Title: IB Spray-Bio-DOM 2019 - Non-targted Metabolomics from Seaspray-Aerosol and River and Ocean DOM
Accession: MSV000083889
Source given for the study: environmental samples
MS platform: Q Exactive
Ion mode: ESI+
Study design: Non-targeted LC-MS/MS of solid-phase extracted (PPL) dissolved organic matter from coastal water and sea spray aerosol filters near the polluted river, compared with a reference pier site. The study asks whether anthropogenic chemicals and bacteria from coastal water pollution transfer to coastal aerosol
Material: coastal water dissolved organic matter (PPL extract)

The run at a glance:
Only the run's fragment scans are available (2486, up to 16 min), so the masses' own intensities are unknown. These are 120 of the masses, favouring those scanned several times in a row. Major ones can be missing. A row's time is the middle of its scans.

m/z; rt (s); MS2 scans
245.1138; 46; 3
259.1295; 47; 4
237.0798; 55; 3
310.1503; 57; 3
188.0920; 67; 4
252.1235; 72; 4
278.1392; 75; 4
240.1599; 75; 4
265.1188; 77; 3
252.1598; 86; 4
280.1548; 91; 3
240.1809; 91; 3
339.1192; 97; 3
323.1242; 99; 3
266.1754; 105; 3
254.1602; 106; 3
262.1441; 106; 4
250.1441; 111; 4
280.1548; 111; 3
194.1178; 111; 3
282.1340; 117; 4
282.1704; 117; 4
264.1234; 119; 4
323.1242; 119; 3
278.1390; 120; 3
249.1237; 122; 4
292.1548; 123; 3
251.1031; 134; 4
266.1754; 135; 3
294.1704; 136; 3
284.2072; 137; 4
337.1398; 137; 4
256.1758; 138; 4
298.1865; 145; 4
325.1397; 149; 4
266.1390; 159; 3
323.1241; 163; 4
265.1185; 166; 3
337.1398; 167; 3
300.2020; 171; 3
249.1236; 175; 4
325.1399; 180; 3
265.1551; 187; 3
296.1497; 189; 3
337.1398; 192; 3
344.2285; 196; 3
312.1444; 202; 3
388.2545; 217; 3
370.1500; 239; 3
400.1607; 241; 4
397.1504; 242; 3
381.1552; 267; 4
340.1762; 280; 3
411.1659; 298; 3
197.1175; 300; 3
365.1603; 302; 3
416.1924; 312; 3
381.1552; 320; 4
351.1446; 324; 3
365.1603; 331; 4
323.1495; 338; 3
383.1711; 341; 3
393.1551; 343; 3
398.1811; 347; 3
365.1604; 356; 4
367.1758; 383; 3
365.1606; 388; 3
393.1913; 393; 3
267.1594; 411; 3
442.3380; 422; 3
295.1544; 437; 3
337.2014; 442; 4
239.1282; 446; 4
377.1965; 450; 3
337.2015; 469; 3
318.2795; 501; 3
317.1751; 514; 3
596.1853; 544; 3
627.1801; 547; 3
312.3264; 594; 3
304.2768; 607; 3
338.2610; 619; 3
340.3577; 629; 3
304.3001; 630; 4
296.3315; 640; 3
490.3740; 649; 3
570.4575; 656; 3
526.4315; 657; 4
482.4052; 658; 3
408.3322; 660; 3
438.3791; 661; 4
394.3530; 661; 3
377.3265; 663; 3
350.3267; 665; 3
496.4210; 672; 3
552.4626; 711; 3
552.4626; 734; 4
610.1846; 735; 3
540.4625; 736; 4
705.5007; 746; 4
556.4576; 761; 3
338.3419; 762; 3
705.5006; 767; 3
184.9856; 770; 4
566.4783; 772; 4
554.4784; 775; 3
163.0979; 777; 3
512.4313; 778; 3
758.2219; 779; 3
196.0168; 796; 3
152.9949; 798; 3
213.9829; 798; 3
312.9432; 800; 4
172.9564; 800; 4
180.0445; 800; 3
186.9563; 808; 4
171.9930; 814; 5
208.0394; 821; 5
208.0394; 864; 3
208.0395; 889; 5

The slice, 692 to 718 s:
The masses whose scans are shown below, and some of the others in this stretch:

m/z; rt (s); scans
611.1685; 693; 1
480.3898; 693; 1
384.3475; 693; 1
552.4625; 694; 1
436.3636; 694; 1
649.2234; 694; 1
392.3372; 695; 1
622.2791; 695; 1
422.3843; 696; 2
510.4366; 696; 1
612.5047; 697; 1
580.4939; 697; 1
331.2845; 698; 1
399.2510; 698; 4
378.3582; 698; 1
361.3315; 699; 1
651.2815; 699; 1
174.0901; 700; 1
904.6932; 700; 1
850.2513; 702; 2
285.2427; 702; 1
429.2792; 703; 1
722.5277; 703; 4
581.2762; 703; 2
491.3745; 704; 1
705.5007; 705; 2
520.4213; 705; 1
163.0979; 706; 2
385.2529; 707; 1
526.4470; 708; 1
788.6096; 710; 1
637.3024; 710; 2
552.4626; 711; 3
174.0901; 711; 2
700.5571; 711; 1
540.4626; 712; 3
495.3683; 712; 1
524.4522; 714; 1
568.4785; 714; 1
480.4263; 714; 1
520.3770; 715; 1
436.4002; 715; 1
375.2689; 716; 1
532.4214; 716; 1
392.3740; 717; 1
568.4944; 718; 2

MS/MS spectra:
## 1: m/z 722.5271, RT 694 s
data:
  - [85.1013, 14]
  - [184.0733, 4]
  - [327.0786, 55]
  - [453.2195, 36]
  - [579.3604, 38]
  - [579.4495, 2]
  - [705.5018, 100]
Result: Tentative composition C45H73NO4P+. Confidence 0.51.
Chance of each structure for C45H69O4P [M+NH4]+: tris(4-nonylphenyl) phosphate, CCCCCCCCCc1ccc(OP(=O)(Oc2ccc(CCCCCCCCC)cc2)Oc2ccc(CCCCCCCCC)cc2)cc1 20% | tris(2-nonylphenyl) phosphate, CCCCCCCCCc1ccccc1OP(=O)(Oc1ccccc1CCCCCCCCC)Oc1ccccc1CCCCCCCCC 5% | (3-nonylphenyl) bis(4-nonylphenyl) phosphate, CCCCCCCCCc1ccc(OP(=O)(Oc2ccc(CCCCCCCCC)cc2)Oc2cccc(CCCCCCCCC)c2)cc1 3% | CC(C)CCCCCCc1ccc(OP(=O)(Oc2ccc(CCCCCCC(C)C)cc2)Oc2ccc(CCCCCCC(C)C)cc2)cc1 (in silico) 3% | none of these 69%
Annotated peaks: m/z 705.5018 C45H70O4P+ (NH3 lost) | m/z 579.3604 C36H52O4P+ (C9H21N lost) | m/z 453.2195 C27H34O4P+ | m/z 327.0786 C18H16O4P+ | m/z 85.1013 C6H13+

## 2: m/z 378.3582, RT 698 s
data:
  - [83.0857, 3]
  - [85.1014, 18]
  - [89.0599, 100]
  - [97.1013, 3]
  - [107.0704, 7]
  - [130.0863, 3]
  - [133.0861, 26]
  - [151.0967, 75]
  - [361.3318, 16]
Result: [M+NH4]+ of C21H44O4; a weak lead is 2-[2-(2-pentadecoxyethoxy)ethoxy]ethanol, CCCCCCCCCCCCCCCOCCOCCOCCO or something close to it. Confidence 0.66. Class: Organooxygen compounds.
Annotated peaks: m/z 361.3318 C21H45O4+ (NH3 lost) | m/z 151.0967 C6H15O4+ | m/z 107.0704 C4H11O3+ | m/z 85.1014 C6H13+

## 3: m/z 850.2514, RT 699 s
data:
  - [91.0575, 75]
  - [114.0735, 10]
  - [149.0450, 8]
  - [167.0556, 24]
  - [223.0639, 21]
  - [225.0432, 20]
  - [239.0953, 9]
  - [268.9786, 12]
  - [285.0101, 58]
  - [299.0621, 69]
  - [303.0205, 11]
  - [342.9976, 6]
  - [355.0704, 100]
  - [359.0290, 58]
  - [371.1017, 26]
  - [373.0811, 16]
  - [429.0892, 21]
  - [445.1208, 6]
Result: Likely siloxane background ion. Confidence 0.95.

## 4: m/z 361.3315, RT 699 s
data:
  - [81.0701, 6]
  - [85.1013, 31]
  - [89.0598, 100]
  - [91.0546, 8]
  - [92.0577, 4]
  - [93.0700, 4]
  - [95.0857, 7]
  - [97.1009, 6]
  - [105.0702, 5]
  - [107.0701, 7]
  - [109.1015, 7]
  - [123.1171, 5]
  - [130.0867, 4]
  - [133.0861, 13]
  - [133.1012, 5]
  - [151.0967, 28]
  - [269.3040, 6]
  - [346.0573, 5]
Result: Comes out with scan 2, and the two masses fit one molecule, C21H44O4, as [M+NH4]+ there and [M+H]+ here. [M+H]+ of C21H44O4; probably 2-[2-(2-pentadecoxyethoxy)ethoxy]ethanol, CCCCCCCCCCCCCCCOCCOCCOCCO or a near isomer. Confidence 0.71. Class: Organooxygen compounds.
Annotated peaks: m/z 151.0967 C6H15O4+ | m/z 133.1012 C10H13+ | m/z 123.1171 C9H15+ | m/z 109.1015 C8H13+ | m/z 107.0701 C4H11O3+ | m/z 105.0702 C8H9+ | m/z 97.1009 C7H13+ | m/z 95.0857 C7H11+ | m/z 93.0700 C7H9+ | m/z 91.0546 C7H7+ | m/z 85.1013 C6H13+ | m/z 81.0701 C6H9+

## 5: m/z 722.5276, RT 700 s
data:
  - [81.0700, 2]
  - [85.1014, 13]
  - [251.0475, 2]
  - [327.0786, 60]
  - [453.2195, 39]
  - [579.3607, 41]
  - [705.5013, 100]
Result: Tentative composition C45H73NO4P+. Confidence 0.51.
Chance of each structure for C45H69O4P [M+NH4]+: tris(4-nonylphenyl) phosphate, CCCCCCCCCc1ccc(OP(=O)(Oc2ccc(CCCCCCCCC)cc2)Oc2ccc(CCCCCCCCC)cc2)cc1 20% | tris(2-nonylphenyl) phosphate, CCCCCCCCCc1ccccc1OP(=O)(Oc1ccccc1CCCCCCCCC)Oc1ccccc1CCCCCCCCC 5% | (3-nonylphenyl) bis(4-nonylphenyl) phosphate, CCCCCCCCCc1ccc(OP(=O)(Oc2ccc(CCCCCCCCC)cc2)Oc2cccc(CCCCCCCCC)c2)cc1 3% | CC(C)CCCCCCc1ccc(OP(=O)(Oc2ccc(CCCCCCC(C)C)cc2)Oc2ccc(CCCCCCC(C)C)cc2)cc1 (in silico) 3% | none of these 69%
Annotated peaks: m/z 705.5013 C45H70O4P+ (NH3 lost) | m/z 579.3607 C36H52O4P+ (C9H21N lost) | m/z 453.2195 C27H34O4P+ | m/z 327.0786 C18H16O4P+ | m/z 85.1014 C6H13+

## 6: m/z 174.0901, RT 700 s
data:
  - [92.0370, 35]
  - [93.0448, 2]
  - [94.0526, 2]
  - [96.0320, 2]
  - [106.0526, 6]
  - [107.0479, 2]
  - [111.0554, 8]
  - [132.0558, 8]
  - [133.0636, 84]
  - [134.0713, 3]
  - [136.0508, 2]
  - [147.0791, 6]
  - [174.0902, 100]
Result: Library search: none. Formula: undetermined. Low-mass fragments fit 132.0558 C7H6N3+.

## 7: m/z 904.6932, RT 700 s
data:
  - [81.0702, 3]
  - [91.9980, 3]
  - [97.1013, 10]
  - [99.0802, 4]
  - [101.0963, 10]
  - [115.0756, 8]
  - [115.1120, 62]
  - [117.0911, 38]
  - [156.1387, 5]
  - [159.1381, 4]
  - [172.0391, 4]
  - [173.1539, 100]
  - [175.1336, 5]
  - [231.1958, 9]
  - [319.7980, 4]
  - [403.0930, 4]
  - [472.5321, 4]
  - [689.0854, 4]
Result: Tentative composition C46H98NO15+. Confidence 0.66.
Chance of each structure for C46H94O15 [M+NH4]+: CCCCOCC(C)OCC(C)OCC(C)OCC(C)OCC(C)OCC(C)OCC(C)OCC(C)OCC(C)OCC(C)OCC(C)OCC(C)OCC(C)OCC(C)O 43% | CCCCOC(C)COC(C)COC(C)COC(C)COC(C)COC(C)COC(C)COC(C)COC(C)COC(C)COC(C)COC(C)COC(C)COC(C)CO 9% | none of these 48%
Annotated peaks: m/z 231.1958 C13H27O3+ | m/z 175.1336 C9H19O3+ | m/z 173.1539 C10H21O2+ | m/z 159.1381 C9H19O2+ | m/z 156.1387 C9H18NO+ | m/z 117.0911 C6H13O2+ | m/z 115.1120 C7H15O+ | m/z 115.0756 C6H11O2+ | m/z 101.0963 C6H13O+ | m/z 97.1013 C7H13+

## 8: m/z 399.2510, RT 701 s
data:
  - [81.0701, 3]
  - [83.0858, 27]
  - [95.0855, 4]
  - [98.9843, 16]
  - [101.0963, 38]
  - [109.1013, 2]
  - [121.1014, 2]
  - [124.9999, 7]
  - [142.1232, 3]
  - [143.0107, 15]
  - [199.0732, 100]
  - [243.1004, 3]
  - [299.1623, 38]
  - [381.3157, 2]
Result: C18H39O7P, [M+H]+: Tri(butoxyethyl)phosphate or an isomer (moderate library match). CCCCOCCOP(=O)(OCCOCCCC)OCCOCCCC. Compound class: Organic acids and derivatives > Organic phosphoric acids and derivatives.
Annotated peaks: m/z 299.1623 C12H28O6P+ (C6H12O lost) | m/z 243.1004 C8H20O6P+ (C10H20O lost) | m/z 199.0732 C6H16O5P+ | m/z 143.0107 C2H8O5P+ | m/z 124.9999 C2H6O4P+ | m/z 101.0963 C6H13O+ | m/z 98.9843 H4O4P+ | m/z 83.0858 C6H11+

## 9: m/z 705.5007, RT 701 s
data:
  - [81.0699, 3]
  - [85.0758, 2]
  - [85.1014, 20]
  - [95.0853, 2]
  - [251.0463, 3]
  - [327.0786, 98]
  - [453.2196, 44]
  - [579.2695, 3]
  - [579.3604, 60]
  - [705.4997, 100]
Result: Tentative composition C45H70O4P+. Confidence 0.67.
Chance of each structure for C45H69O4P [M+H]+: tris(2-nonylphenyl) phosphate, CCCCCCCCCc1ccccc1OP(=O)(Oc1ccccc1CCCCCCCCC)Oc1ccccc1CCCCCCCCC 9% | tris[2-(7-methyloctyl)phenyl] phosphate, CC(C)CCCCCCc1ccccc1OP(=O)(Oc1ccccc1CCCCCCC(C)C)Oc1ccccc1CCCCCCC(C)C 7% | tris(4-nonylphenyl) phosphate, CCCCCCCCCc1ccc(OP(=O)(Oc2ccc(CCCCCCCCC)cc2)Oc2ccc(CCCCCCCCC)cc2)cc1 7% | CCCCCCC(C)(C)c1ccc(OP(=O)(Oc2ccc(C(C)(C)CCCCCC)cc2)Oc2ccc(C(C)(C)CCCCCC)cc2)cc1 (in silico) 4% | none of these 73%
Annotated peaks: m/z 705.4997 C45H70O4P+ (precursor) | m/z 579.3604 C36H52O4P+ (C9H18 lost) | m/z 453.2196 C27H34O4P+ | m/z 327.0786 C18H16O4P+ | m/z 85.1014 C6H13+

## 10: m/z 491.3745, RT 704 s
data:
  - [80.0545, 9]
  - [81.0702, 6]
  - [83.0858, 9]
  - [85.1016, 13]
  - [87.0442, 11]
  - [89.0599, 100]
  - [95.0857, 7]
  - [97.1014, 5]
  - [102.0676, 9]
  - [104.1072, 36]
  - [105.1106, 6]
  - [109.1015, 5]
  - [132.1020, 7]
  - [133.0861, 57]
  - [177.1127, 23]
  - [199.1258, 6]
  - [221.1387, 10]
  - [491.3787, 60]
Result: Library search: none. Formula: undetermined. Low-mass fragments fit 133.0861 C6H13O3+, 132.1020 C6H14NO2+, 109.1015 C8H13+, 104.1072 C5H14NO+, 97.1014 C7H13+, 95.0857 C7H11+, 89.0599 C4H9O2+, 87.0442 C4H7O2+, 85.1016 C6H13+, 83.0858 C6H11+, 81.0702 C6H9+. Possible markers: 133.0861 (polyethylene glycol unit), 104.1072 (choline), 89.0599 (polyethylene glycol unit).

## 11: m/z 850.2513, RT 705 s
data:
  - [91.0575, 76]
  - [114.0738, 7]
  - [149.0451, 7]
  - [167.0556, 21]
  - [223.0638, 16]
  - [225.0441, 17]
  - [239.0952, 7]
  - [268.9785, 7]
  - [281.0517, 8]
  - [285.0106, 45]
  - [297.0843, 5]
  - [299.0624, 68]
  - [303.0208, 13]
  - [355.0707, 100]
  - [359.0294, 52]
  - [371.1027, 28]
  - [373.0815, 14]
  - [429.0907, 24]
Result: Likely siloxane background ion. Confidence 0.95.

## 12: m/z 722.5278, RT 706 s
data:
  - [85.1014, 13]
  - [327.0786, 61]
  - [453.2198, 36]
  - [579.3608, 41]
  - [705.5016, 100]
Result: Tentative composition C45H73NO4P+. Confidence 0.51.
Chance of each structure for C45H69O4P [M+NH4]+: tris(4-nonylphenyl) phosphate, CCCCCCCCCc1ccc(OP(=O)(Oc2ccc(CCCCCCCCC)cc2)Oc2ccc(CCCCCCCCC)cc2)cc1 20% | tris(2-nonylphenyl) phosphate, CCCCCCCCCc1ccccc1OP(=O)(Oc1ccccc1CCCCCCCCC)Oc1ccccc1CCCCCCCCC 5% | (3-nonylphenyl) bis(4-nonylphenyl) phosphate, CCCCCCCCCc1ccc(OP(=O)(Oc2ccc(CCCCCCCCC)cc2)Oc2cccc(CCCCCCCCC)c2)cc1 3% | CC(C)CCCCCCc1ccc(OP(=O)(Oc2ccc(CCCCCCC(C)C)cc2)Oc2ccc(CCCCCCC(C)C)cc2)cc1 (in silico) 3% | none of these 69%
Annotated peaks: m/z 705.5016 C45H70O4P+ (NH3 lost) | m/z 579.3608 C36H52O4P+ (C9H21N lost) | m/z 453.2198 C27H34O4P+ | m/z 327.0786 C18H16O4P+ | m/z 85.1014 C6H13+

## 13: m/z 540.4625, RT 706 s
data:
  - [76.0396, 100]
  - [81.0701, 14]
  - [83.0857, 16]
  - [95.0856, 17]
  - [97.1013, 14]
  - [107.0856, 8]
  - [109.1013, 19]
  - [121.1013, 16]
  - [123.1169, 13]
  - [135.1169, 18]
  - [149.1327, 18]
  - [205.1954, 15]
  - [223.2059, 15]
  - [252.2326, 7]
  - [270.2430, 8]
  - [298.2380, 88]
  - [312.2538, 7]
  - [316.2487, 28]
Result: The ion is C32H62NO5+. Confidence 1.00. Class: Carboxylic acids and derivatives.
Annotated peaks: m/z 316.2487 C17H34NO4+ | m/z 312.2538 C18H34NO3+ | m/z 298.2380 C17H32NO3+ | m/z 270.2430 C16H32NO2+ | m/z 252.2326 C16H30NO+ | m/z 223.2059 C15H27O+ | m/z 205.1954 C15H25+ | m/z 149.1327 C11H17+ | m/z 135.1169 C10H15+ | m/z 123.1169 C9H15+ | m/z 121.1013 C9H13+ | m/z 109.1013 C8H13+ | m/z 107.0856 C8H11+ | m/z 97.1013 C7H13+ | m/z 95.0856 C7H11+ | m/z 83.0857 C6H11+ | m/z 81.0701 C6H9+ | m/z 76.0396 C2H6NO2+

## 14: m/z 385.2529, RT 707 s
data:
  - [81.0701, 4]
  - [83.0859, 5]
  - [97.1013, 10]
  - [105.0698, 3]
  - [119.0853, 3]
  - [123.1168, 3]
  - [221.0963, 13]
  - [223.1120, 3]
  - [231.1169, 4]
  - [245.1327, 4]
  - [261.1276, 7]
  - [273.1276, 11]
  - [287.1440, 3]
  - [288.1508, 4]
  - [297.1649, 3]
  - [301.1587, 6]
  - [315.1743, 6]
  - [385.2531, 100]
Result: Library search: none. Candidate ion formulas, none certain: C28H33O+ 0.88; C20H37N2O3S+ 0.10. Under C28H33O+: assigned product ions: 315.1743 C23H23O+, 301.1587 C22H21O+, 297.1649 C23H21+, 287.1440 C21H19O+, 273.1276 C20H17O+, 261.1276 C19H17O+, 245.1327 C19H17+, 231.1169 C18H15+, 223.1120 C16H15O+, 221.0963 C16H13O+, 123.1168 C9H15+, 119.0853 C9H11+, 105.0698 C8H9+, 97.1013 C7H13+, 83.0859 C6H11+, 81.0701 C6H9+.

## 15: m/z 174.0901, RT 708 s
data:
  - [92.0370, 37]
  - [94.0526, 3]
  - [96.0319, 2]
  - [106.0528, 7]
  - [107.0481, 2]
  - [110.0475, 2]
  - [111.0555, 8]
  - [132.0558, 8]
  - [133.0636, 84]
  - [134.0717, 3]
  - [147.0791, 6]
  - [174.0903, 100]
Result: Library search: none. Formula: undetermined. Low-mass fragments fit 132.0558 C7H6N3+.

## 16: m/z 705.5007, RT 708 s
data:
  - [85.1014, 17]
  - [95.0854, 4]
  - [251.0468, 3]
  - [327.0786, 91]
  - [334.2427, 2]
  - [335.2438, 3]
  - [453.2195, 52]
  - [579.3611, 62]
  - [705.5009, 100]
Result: Tentative composition C45H70O4P+. Confidence 0.67.
Chance of each structure for C45H69O4P [M+H]+: tris(2-nonylphenyl) phosphate, CCCCCCCCCc1ccccc1OP(=O)(Oc1ccccc1CCCCCCCCC)Oc1ccccc1CCCCCCCCC 9% | tris[2-(7-methyloctyl)phenyl] phosphate, CC(C)CCCCCCc1ccccc1OP(=O)(Oc1ccccc1CCCCCCC(C)C)Oc1ccccc1CCCCCCC(C)C 7% | tris(4-nonylphenyl) phosphate, CCCCCCCCCc1ccc(OP(=O)(Oc2ccc(CCCCCCCCC)cc2)Oc2ccc(CCCCCCCCC)cc2)cc1 7% | CCCCCCC(C)(C)c1ccc(OP(=O)(Oc2ccc(C(C)(C)CCCCCC)cc2)Oc2ccc(C(C)(C)CCCCCC)cc2)cc1 (in silico) 4% | none of these 73%
Annotated peaks: m/z 705.5009 C45H70O4P+ (precursor) | m/z 579.3611 C36H52O4P+ (C9H18 lost) | m/z 453.2195 C27H34O4P+ | m/z 327.0786 C18H16O4P+ | m/z 85.1014 C6H13+

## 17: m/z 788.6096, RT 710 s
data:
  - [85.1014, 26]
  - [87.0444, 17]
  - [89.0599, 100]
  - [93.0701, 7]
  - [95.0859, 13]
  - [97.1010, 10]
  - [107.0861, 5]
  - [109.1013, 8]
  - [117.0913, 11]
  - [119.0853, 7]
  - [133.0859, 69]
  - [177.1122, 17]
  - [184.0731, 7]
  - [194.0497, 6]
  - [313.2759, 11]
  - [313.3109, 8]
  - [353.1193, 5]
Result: C40H86NO13+; most likely C40H82O13 as [M+NH4]+. No structure assigned. Confidence 0.86.
Chance of each structure for C40H82O13 [M+NH4]+: CCCCCCCCCCCCCCCCOCCOCCOCCOCCOCCOCCOCCOCCOCCOCCOCCOCCO 34% | none of these 66%
Annotated peaks: m/z 313.3109 C20H41O2+ | m/z 313.2759 C22H35N+• | m/z 177.1122 C8H17O4+ | m/z 133.0859 C6H13O3+ | m/z 119.0853 C9H11+ | m/z 117.0913 C6H13O2+ | m/z 109.1013 C8H13+ | m/z 107.0861 C8H11+ | m/z 97.1010 C7H13+ | m/z 95.0859 C7H11+ | m/z 93.0701 C7H9+ | m/z 89.0599 C4H9O2+ | m/z 87.0444 C4H7O2+ | m/z 85.1014 C6H13+

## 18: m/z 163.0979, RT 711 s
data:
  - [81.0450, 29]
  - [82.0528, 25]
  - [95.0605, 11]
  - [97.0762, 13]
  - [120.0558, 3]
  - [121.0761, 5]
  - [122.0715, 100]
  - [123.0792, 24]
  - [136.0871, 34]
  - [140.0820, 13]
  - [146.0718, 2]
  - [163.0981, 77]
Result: The ion is C8H11N4+. Confidence 1.00.
Annotated peaks: m/z 163.0981 C8H11N4+ (precursor) | m/z 136.0871 C7H10N3+ (HCN lost) | m/z 123.0792 C6H9N3+• | m/z 122.0715 C6H8N3+ (C2H3N lost) | m/z 121.0761 C7H9N2+ (CH2N2 lost) | m/z 97.0762 C5H9N2+ (C3H2N2 lost) | m/z 95.0605 C5H7N2+ (C3H4N2 lost) | m/z 81.0450 C4H5N2+ (C4H6N2 lost)

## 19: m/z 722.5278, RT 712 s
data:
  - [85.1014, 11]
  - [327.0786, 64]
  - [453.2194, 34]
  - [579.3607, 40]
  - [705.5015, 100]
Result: Tentative composition C45H73NO4P+. Confidence 0.51.
Chance of each structure for C45H69O4P [M+NH4]+: tris(4-nonylphenyl) phosphate, CCCCCCCCCc1ccc(OP(=O)(Oc2ccc(CCCCCCCCC)cc2)Oc2ccc(CCCCCCCCC)cc2)cc1 20% | tris(2-nonylphenyl) phosphate, CCCCCCCCCc1ccccc1OP(=O)(Oc1ccccc1CCCCCCCCC)Oc1ccccc1CCCCCCCCC 5% | (3-nonylphenyl) bis(4-nonylphenyl) phosphate, CCCCCCCCCc1ccc(OP(=O)(Oc2ccc(CCCCCCCCC)cc2)Oc2cccc(CCCCCCCCC)c2)cc1 3% | CC(C)CCCCCCc1ccc(OP(=O)(Oc2ccc(CCCCCCC(C)C)cc2)Oc2ccc(CCCCCCC(C)C)cc2)cc1 (in silico) 3% | none of these 69%
Annotated peaks: m/z 705.5015 C45H70O4P+ (NH3 lost) | m/z 579.3607 C36H52O4P+ (C9H21N lost) | m/z 453.2194 C27H34O4P+ | m/z 327.0786 C18H16O4P+ | m/z 85.1014 C6H13+

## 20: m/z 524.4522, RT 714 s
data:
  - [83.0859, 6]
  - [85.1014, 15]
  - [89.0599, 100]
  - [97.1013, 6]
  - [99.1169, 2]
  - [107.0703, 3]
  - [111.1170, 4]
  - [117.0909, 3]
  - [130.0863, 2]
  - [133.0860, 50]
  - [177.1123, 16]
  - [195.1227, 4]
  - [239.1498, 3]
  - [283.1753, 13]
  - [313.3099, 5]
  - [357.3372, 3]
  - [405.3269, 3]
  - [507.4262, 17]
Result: [M+NH4]+ of C28H58O7; a weak lead is CCCCCCCCCCCCCCCCOCCOCCOCCOCCOCCOCCO or something close to it. Confidence 0.57. Class: Organooxygen compounds.
Annotated peaks: m/z 507.4262 C28H59O7+ (NH3 lost) | m/z 283.1753 C12H27O7+ | m/z 111.1170 C8H15+ | m/z 97.1013 C7H13+ | m/z 85.1014 C6H13+ | m/z 83.0859 C6H11+

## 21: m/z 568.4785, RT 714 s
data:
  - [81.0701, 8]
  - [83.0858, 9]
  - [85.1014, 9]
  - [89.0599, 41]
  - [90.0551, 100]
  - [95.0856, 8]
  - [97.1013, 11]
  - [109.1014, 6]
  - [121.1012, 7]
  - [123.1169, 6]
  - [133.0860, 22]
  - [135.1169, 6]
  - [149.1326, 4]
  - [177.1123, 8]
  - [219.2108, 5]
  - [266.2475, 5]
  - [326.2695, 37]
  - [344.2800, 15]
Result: Tentative composition C30H66NO8+. Confidence 0.80.
Annotated peaks: m/z 266.2475 C17H32NO+ | m/z 219.2108 C16H27+ | m/z 149.1326 C11H17+ | m/z 135.1169 C10H15+ | m/z 123.1169 C9H15+ | m/z 121.1012 C9H13+ | m/z 109.1014 C8H13+ | m/z 97.1013 C7H13+ | m/z 95.0856 C7H11+ | m/z 85.1014 C6H13+ | m/z 83.0858 C6H11+ | m/z 81.0701 C6H9+

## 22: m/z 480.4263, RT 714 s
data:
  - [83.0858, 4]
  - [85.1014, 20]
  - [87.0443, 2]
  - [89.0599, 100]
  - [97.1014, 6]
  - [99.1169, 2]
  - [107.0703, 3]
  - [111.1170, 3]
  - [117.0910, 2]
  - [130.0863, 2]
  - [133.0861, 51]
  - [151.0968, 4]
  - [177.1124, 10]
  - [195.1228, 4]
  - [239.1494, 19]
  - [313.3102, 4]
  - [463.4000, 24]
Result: [M+NH4]+ of C26H54O6; a weak lead is 2-[2-[2-[2-(2-hexadecoxyethoxy)ethoxy]ethoxy]ethoxy]ethanol, CCCCCCCCCCCCCCCCOCCOCCOCCOCCOCCO or something close to it. Confidence 0.69. Class: Organooxygen compounds.
Annotated peaks: m/z 463.4000 C26H55O6+ (NH3 lost) | m/z 239.1494 C10H23O6+ | m/z 97.1014 C7H13+ | m/z 85.1014 C6H13+ | m/z 83.0858 C6H11+

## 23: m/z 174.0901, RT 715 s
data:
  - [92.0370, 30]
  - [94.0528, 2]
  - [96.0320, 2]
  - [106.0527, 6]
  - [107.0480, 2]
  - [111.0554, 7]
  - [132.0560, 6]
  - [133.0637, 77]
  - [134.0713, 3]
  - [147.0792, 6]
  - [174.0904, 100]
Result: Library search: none. Formula: undetermined. Low-mass fragments fit 132.0560 C7H6N3+.

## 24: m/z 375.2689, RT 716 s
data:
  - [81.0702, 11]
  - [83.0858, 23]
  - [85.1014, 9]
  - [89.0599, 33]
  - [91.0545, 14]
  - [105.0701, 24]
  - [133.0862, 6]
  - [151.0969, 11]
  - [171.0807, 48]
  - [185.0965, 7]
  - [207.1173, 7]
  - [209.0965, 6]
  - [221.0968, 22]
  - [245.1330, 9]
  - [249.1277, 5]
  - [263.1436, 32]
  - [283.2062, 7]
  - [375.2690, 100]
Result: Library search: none. Formula: undetermined. Low-mass fragments fit 151.0969 C6H15O4+, 133.0862 C6H13O3+, 105.0701 C8H9+, 91.0545 C7H7+, 89.0599 C4H9O2+, 85.1014 C6H13+, 83.0858 C6H11+, 81.0702 C6H9+. Possible markers: 91.0545 (benzyl or tropylium), 89.0599 (polyethylene glycol unit).

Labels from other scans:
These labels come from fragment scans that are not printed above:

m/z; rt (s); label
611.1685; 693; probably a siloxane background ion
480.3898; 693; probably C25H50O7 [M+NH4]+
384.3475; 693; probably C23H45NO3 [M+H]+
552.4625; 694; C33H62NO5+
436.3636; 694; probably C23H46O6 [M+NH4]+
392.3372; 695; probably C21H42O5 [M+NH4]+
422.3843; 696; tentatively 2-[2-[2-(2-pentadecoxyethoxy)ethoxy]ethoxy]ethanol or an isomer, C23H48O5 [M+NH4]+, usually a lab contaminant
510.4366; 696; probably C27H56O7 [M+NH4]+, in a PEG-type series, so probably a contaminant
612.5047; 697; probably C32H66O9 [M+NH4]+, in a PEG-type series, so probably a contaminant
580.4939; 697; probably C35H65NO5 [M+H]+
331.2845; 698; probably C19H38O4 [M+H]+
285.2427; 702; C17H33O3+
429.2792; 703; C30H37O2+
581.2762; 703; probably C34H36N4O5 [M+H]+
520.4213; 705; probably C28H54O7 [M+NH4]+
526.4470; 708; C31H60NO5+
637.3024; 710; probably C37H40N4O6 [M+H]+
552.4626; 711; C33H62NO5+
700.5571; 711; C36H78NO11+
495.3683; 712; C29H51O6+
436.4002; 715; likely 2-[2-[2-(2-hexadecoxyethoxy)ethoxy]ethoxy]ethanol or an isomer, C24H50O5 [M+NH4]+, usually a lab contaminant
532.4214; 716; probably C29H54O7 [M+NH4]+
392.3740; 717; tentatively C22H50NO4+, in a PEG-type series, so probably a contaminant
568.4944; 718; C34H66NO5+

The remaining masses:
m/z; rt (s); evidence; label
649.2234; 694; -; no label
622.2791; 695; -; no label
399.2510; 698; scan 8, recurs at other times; tentatively Tri(butoxyethyl)phosphate or an isomer, C18H39O7P [M+H]+, usually a lab contaminant (perhaps background, or a peak's tail)
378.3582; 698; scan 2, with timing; probably [M+NH4]+ of the molecule that gives 361.3315 (likely 2-[2-(2-pentadecoxyethoxy)ethoxy]ethanol or an isomer), usually a lab contaminant
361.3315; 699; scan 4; likely 2-[2-(2-pentadecoxyethoxy)ethoxy]ethanol or an isomer, C21H44O4 [M+H]+, usually a lab contaminant
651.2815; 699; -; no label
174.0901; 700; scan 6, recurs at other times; no label (perhaps background, or a peak's tail)
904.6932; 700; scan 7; tentatively C46H98NO15+
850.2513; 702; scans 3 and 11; probably a siloxane background ion
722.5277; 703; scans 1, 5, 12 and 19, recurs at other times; tentatively C45H73NO4P+ (perhaps background, or a peak's tail)
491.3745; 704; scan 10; no label
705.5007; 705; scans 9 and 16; tentatively C45H70O4P+
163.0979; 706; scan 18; C8H11N4+
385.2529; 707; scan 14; no label
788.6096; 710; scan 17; probably C40H82O13 [M+NH4]+
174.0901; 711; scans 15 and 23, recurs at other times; no label (perhaps background, or a peak's tail)
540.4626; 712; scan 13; C32H62NO5+
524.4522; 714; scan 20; tentatively CCCCCCCCCCCCCCCCOCCOCCOCCOCCOCCOCCO or an isomer, C28H58O7 [M+NH4]+, usually a lab contaminant
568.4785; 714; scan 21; tentatively C30H66NO8+, in a PEG-type series, so probably a contaminant
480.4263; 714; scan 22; tentatively 2-[2-[2-[2-(2-hexadecoxyethoxy)ethoxy]ethoxy]ethoxy]ethanol or an isomer, C26H54O6 [M+NH4]+, usually a lab contaminant
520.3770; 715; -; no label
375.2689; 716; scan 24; no label

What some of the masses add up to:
- At 699 s, 2 masses probably come from one molecule, likely 2-[2-(2-pentadecoxyethoxy)ethoxy]ethanol or an isomer (C21H44O4), usually a lab contaminant: 361.3315 [M+H]+ and 378.3582 [M+NH4]+.